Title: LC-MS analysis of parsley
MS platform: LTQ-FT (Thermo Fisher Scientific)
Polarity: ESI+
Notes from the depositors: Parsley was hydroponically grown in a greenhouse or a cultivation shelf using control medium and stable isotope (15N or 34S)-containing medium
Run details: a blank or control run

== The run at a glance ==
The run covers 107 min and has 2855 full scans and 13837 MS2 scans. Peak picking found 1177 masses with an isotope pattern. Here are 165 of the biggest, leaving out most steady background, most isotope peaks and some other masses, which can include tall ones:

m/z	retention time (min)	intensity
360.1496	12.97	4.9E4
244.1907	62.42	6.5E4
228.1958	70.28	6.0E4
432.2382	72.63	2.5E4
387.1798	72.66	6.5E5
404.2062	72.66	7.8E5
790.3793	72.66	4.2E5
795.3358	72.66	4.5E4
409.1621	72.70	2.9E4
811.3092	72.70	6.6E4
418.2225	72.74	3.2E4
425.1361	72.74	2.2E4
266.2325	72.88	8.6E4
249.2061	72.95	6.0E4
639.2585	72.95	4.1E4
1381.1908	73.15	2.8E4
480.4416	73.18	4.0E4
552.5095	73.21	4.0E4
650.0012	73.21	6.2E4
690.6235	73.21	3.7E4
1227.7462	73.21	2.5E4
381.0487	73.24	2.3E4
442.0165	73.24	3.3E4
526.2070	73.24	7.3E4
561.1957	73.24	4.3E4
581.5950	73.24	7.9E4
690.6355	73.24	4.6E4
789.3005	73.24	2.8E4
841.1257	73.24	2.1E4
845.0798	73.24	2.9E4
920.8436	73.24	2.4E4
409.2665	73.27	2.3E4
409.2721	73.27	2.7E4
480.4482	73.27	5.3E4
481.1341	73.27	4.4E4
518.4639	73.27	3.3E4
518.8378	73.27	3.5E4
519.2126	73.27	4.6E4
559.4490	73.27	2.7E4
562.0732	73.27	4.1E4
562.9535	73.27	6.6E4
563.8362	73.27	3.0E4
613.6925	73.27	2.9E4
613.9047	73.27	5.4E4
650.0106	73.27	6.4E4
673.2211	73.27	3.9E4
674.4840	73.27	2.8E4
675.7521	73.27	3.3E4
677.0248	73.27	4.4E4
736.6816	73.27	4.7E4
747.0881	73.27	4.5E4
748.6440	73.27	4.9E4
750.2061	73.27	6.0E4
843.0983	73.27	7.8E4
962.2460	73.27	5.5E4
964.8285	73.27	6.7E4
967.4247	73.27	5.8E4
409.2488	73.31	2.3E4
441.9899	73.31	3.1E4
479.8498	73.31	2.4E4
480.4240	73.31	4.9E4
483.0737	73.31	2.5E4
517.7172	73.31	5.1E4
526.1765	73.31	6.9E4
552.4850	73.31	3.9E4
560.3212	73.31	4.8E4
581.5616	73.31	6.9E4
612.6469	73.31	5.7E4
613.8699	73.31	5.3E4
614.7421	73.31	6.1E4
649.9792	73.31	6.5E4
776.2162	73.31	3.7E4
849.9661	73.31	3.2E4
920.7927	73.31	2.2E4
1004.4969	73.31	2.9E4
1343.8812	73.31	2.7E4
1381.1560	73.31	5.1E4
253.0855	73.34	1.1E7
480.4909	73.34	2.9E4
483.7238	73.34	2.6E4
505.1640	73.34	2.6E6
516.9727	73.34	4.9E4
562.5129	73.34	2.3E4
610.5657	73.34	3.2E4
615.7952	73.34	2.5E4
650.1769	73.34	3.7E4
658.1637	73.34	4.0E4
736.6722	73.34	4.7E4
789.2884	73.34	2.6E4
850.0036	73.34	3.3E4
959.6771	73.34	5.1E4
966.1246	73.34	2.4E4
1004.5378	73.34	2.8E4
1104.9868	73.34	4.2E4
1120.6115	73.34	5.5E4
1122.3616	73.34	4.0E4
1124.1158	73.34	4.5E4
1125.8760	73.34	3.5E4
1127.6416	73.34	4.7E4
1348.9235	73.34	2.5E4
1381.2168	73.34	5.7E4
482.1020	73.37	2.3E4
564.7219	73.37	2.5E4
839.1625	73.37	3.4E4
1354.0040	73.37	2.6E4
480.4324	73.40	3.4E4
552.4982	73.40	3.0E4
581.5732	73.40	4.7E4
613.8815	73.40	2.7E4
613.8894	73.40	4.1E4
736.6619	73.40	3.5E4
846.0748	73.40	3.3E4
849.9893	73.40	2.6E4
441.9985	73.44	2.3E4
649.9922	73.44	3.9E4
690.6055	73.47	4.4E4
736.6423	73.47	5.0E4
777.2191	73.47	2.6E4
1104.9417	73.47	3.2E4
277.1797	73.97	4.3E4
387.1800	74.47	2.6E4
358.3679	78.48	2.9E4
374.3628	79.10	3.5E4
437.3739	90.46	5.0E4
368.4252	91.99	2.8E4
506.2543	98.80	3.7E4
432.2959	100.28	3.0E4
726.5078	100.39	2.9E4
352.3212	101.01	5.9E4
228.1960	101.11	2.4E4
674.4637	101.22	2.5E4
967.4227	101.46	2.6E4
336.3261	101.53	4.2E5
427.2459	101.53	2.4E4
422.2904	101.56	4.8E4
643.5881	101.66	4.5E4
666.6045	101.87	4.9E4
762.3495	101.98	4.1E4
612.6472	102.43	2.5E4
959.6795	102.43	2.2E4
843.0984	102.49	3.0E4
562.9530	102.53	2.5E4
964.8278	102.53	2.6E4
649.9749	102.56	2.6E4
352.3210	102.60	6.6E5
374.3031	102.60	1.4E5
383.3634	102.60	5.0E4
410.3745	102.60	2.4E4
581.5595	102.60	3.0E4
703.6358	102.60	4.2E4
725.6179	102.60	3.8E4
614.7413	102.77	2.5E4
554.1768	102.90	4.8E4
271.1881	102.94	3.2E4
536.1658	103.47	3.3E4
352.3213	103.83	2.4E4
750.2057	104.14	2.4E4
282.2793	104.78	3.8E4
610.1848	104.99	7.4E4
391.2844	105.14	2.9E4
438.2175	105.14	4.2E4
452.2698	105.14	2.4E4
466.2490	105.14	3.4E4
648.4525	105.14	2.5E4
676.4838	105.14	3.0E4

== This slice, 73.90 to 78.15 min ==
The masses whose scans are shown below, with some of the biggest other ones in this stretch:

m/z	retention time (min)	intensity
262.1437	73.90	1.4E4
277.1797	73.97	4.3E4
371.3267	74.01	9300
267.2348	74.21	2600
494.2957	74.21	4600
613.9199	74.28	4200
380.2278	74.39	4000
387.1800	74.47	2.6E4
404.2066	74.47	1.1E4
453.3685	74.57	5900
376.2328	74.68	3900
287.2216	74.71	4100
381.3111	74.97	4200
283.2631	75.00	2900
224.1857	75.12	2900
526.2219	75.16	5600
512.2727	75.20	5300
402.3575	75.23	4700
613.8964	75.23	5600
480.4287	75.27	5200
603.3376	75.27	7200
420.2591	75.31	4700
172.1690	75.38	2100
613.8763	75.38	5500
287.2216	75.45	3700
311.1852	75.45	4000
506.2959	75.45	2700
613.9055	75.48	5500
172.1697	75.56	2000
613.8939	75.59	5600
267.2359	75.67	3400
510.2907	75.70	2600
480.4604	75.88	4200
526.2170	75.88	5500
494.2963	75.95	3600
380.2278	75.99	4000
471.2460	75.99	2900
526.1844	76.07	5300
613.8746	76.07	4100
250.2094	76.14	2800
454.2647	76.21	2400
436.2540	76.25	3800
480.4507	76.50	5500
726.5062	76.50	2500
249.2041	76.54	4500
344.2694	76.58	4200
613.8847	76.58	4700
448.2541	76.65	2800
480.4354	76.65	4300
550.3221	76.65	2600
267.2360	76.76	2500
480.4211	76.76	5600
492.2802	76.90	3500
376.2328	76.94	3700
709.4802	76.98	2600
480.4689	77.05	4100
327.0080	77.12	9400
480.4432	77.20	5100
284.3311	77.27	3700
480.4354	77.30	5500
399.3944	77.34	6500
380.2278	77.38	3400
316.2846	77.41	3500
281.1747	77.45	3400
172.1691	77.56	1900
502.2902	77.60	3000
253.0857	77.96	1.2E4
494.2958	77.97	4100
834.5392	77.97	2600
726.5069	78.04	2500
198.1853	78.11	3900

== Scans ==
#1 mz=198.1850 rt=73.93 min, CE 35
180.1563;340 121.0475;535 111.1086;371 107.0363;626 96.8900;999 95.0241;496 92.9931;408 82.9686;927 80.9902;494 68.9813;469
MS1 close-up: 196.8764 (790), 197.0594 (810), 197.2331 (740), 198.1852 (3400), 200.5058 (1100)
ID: Best ion formula, uncertain: C12H24NO+. This scan alone may not settle the call. Much of the strong signal is not assigned to this ion.

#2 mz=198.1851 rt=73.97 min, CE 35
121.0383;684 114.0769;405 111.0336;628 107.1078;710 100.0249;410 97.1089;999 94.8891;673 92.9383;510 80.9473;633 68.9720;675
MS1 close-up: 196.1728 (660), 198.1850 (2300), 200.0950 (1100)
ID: Best ion formula, uncertain: C12H24NO+. Much of the strong signal is not assigned to this ion.

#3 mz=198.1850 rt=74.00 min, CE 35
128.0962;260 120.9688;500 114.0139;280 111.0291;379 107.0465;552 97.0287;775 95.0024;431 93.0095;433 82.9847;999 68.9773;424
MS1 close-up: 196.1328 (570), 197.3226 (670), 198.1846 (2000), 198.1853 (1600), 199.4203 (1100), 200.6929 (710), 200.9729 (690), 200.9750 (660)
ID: Best ion formula, uncertain: C12H24NO+. Much of the strong signal is not assigned to this ion.

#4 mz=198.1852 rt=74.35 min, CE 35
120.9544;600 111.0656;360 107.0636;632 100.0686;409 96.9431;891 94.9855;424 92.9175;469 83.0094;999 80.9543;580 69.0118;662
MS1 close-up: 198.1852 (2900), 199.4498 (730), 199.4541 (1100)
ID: Best ion formula, uncertain: C12H24NO+. Much of the strong signal is not assigned to this ion.

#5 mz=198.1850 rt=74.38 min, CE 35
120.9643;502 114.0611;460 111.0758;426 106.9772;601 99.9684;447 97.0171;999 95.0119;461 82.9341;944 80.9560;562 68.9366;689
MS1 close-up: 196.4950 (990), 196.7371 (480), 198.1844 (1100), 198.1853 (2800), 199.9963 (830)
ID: Best ion formula, uncertain: C12H24NO+. Much of the strong signal is not assigned to this ion.

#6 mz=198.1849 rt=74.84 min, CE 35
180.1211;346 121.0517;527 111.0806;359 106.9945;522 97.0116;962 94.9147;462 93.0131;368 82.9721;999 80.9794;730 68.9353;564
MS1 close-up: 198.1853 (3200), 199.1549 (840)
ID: Best ion formula, uncertain: C12H24NO+. Much of the strong signal is not assigned to this ion.

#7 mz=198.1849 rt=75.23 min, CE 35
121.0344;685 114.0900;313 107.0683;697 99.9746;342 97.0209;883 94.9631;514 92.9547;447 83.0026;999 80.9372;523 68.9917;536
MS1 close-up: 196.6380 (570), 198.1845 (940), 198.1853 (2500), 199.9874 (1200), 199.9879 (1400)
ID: Best ion formula, uncertain: C12H24NO+. Much of the strong signal is not assigned to this ion.

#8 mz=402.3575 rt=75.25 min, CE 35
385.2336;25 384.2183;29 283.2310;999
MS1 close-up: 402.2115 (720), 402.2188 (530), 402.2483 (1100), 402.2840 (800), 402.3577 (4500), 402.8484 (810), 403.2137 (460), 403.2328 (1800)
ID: Best ion formula, uncertain: C23H48NO4+. Much of the strong signal is not assigned to this ion.

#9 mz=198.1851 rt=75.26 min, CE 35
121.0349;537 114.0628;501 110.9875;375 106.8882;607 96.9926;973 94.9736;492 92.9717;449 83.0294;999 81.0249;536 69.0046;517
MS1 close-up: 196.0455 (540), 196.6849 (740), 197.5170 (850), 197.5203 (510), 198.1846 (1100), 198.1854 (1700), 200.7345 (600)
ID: Best ion formula, uncertain: C12H24NO+. Much of the strong signal is not assigned to this ion. The spectrum may be mixed.

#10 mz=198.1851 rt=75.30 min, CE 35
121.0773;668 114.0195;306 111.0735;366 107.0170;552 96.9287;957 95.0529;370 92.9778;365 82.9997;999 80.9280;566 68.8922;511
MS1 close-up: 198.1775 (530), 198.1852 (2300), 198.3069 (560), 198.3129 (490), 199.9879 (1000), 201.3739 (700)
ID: Best ion formula, uncertain: C12H24NO+. Much of the strong signal is not assigned to this ion.

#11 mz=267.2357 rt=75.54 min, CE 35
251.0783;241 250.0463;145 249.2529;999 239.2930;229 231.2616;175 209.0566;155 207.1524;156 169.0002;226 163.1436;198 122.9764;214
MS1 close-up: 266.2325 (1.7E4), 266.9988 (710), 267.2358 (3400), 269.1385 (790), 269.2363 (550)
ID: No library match. No formula scored well.

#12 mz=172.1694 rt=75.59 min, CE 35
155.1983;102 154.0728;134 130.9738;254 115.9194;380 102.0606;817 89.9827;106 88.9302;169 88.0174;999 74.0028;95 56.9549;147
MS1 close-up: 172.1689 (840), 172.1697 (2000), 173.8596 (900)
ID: Best ion formula, uncertain: C10H22NO+. Much of the strong signal is not assigned to this ion.

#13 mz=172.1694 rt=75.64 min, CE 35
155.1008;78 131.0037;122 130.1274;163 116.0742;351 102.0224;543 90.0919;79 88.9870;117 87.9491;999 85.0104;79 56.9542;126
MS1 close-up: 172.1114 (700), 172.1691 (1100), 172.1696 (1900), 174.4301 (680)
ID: Best ion formula, uncertain: C10H22NO+. Much of the strong signal is not assigned to this ion.

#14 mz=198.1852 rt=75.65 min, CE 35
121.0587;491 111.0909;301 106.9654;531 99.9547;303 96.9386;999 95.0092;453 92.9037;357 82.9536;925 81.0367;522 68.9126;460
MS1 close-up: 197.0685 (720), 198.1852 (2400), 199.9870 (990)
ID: Best ion formula, uncertain: C12H24NO+. Much of the strong signal is not assigned to this ion.

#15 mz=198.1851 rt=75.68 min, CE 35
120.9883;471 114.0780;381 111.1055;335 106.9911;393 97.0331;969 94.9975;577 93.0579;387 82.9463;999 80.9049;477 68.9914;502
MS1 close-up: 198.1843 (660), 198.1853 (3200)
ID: Best ion formula, uncertain: C12H24NO+. Much of the strong signal is not assigned to this ion.

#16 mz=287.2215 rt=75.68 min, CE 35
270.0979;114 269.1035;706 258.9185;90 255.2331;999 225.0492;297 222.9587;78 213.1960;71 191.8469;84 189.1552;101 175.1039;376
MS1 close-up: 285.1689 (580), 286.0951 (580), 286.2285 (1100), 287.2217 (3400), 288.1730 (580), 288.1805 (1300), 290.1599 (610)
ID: Best ion formula, uncertain: C16H31O4+. Much of the strong signal is not assigned to this ion.

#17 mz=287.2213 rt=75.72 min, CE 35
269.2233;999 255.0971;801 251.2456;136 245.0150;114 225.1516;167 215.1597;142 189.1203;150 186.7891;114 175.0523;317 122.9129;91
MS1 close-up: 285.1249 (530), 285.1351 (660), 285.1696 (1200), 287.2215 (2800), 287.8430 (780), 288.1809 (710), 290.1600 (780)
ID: Best ion formula, uncertain: C16H31O4+. Much of the strong signal is not assigned to this ion.

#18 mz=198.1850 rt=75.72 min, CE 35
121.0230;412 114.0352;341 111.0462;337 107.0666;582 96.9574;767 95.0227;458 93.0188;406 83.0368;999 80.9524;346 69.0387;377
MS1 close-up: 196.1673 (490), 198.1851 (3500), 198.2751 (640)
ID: Best ion formula, uncertain: C12H24NO+. Much of the strong signal is not assigned to this ion.

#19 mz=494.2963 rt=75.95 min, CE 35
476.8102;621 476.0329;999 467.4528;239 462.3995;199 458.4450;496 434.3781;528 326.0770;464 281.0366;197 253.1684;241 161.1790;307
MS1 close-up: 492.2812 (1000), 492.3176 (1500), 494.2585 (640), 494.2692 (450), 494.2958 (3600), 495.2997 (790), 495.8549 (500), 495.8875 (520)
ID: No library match. No formula scored well.

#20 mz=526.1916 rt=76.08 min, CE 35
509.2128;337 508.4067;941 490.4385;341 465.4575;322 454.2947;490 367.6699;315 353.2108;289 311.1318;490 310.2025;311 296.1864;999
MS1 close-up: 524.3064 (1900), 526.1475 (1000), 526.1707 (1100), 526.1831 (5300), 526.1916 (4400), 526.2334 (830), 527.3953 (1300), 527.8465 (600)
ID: Best ion formula, uncertain: C24H32NO12+. Much of the strong signal is not assigned to this ion. The spectrum may be mixed.

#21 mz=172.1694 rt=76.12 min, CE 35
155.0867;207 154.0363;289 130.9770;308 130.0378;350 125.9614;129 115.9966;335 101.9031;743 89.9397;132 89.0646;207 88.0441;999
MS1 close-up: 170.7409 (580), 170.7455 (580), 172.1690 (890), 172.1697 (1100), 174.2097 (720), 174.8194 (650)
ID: Best ion formula, uncertain: C10H22NO+. Much of the strong signal is not assigned to this ion.

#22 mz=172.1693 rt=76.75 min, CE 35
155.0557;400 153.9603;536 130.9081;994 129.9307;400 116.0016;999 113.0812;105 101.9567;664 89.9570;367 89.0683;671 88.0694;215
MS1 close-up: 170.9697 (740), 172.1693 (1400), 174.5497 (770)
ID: Best ion formula, uncertain: C10H22NO+. Much of the strong signal is not assigned to this ion.

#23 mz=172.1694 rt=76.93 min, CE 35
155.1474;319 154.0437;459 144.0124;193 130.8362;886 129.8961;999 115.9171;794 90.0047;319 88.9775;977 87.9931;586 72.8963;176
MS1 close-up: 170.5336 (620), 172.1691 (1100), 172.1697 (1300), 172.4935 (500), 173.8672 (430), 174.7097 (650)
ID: Best ion formula, uncertain: C10H22NO+. Much of the strong signal is not assigned to this ion. The spectrum may be mixed.

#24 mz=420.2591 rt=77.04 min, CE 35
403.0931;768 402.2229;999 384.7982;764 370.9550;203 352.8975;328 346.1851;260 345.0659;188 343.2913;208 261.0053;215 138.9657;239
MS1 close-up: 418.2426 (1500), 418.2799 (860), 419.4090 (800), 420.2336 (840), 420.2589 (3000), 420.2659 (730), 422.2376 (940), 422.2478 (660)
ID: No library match. No formula scored well.

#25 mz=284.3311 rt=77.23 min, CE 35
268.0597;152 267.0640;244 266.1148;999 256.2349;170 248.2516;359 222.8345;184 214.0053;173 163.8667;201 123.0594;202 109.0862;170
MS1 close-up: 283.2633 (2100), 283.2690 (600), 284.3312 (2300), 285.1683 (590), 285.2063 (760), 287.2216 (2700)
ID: Best ion formula, uncertain: C19H42N+. Much of the strong signal is not assigned to this ion.

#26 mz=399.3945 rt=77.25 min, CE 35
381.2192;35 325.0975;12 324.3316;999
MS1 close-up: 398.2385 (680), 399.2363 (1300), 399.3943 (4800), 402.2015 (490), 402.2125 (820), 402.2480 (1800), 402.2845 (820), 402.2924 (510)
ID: Best ion formula, uncertain: C24H51N2O2+. Much of the strong signal is not assigned to this ion.

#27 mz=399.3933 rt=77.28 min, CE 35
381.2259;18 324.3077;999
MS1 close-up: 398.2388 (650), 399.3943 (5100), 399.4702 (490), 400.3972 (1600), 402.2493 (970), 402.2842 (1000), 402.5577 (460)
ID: Best ion formula, uncertain: C24H51N2O2+. This scan alone may not settle the call. Much of the strong signal is not assigned to this ion.

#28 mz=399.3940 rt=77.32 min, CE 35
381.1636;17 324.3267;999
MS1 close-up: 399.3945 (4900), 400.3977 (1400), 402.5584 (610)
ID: Best ion formula, uncertain: C24H51N2O2+. This scan alone may not settle the call.
Fragment ions: 324.3267: C21H42NO+

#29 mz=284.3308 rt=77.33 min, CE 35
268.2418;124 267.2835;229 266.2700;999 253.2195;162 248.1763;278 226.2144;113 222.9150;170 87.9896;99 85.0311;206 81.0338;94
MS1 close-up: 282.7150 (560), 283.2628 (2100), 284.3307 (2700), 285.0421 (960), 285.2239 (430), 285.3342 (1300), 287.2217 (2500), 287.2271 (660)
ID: Best ion formula, uncertain: C19H42N+. Much of the strong signal is not assigned to this ion.

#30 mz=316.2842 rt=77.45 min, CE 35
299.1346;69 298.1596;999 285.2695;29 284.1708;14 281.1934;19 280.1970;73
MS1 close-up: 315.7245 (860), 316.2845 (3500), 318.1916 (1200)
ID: Best ion formula, uncertain: C18H38NO3+. Much of the strong signal is not assigned to this ion.

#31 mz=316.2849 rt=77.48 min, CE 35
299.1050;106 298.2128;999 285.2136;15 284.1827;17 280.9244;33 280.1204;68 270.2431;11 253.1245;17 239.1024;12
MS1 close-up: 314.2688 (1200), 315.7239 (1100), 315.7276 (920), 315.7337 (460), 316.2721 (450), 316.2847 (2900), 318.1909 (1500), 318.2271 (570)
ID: Best ion formula, uncertain: C18H38NO3+. Much of the strong signal is not assigned to this ion.

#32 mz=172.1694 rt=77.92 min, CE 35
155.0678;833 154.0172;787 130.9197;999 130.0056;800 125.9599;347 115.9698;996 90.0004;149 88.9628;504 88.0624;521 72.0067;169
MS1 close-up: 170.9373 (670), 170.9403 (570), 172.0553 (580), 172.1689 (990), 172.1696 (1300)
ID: Best ion formula, uncertain: C10H22NO+. Much of the strong signal is not assigned to this ion. The spectrum may be mixed.

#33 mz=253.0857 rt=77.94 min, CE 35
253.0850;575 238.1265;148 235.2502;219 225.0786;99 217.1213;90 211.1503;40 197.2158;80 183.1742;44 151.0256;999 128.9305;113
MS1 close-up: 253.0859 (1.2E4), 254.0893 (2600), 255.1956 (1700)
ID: Best ion formula, uncertain: C16H13O3+. This scan alone may not settle the call. Much of the strong signal is not assigned to this ion.

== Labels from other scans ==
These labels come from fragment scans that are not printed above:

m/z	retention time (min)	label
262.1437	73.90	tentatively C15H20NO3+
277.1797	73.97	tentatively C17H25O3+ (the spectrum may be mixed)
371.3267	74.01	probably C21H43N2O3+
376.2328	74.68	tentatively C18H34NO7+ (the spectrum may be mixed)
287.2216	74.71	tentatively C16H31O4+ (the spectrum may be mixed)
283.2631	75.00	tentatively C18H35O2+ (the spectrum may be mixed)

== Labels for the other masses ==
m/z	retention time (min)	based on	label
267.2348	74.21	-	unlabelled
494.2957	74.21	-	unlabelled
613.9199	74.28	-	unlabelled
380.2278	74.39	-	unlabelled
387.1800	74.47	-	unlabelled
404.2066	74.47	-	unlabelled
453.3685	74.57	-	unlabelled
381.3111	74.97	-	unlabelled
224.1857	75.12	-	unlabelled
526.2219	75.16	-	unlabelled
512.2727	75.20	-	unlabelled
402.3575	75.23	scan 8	tentatively C23H48NO4+ (the spectrum may be mixed)
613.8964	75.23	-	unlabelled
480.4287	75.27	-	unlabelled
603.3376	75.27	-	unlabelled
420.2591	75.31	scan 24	unlabelled
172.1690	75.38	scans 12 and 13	tentatively C10H22NO+ (the spectrum may be mixed)
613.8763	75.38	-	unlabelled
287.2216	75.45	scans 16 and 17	tentatively C16H31O4+ (the spectrum may be mixed)
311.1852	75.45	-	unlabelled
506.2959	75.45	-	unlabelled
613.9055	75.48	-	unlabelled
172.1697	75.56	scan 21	tentatively C10H22NO+ (the spectrum may be mixed)
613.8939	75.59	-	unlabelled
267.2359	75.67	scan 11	unlabelled
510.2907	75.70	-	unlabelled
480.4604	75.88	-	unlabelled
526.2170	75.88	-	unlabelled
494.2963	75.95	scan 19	unlabelled
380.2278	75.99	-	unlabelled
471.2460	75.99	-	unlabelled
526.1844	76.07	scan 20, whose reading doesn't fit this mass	unlabelled
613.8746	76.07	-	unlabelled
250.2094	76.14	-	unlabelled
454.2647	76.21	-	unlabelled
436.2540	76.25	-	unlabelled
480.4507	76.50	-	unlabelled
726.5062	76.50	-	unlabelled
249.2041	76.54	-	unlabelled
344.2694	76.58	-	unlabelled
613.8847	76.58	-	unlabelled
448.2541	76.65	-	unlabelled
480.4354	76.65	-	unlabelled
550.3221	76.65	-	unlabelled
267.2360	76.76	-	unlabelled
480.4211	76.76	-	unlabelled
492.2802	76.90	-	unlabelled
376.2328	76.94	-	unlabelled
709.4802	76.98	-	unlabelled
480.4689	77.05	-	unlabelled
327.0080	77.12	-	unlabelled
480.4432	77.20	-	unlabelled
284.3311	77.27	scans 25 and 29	tentatively C19H42N+ (the spectrum may be mixed)
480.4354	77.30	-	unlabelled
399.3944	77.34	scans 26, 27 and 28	tentatively C24H51N2O2+ (the spectrum may be mixed)
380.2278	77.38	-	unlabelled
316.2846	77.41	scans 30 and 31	tentatively C18H38NO3+ (the spectrum may be mixed)
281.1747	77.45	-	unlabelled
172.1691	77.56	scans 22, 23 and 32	tentatively C10H22NO+ (the spectrum may be mixed)
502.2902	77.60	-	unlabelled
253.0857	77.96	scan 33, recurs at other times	tentatively C16H13O3+ (the spectrum may be mixed) (perhaps background, or a peak's tail)
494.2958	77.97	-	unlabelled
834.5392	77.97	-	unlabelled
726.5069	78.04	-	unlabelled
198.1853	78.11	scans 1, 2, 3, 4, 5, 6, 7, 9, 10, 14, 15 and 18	tentatively C12H24NO+ (the spectrum may be mixed)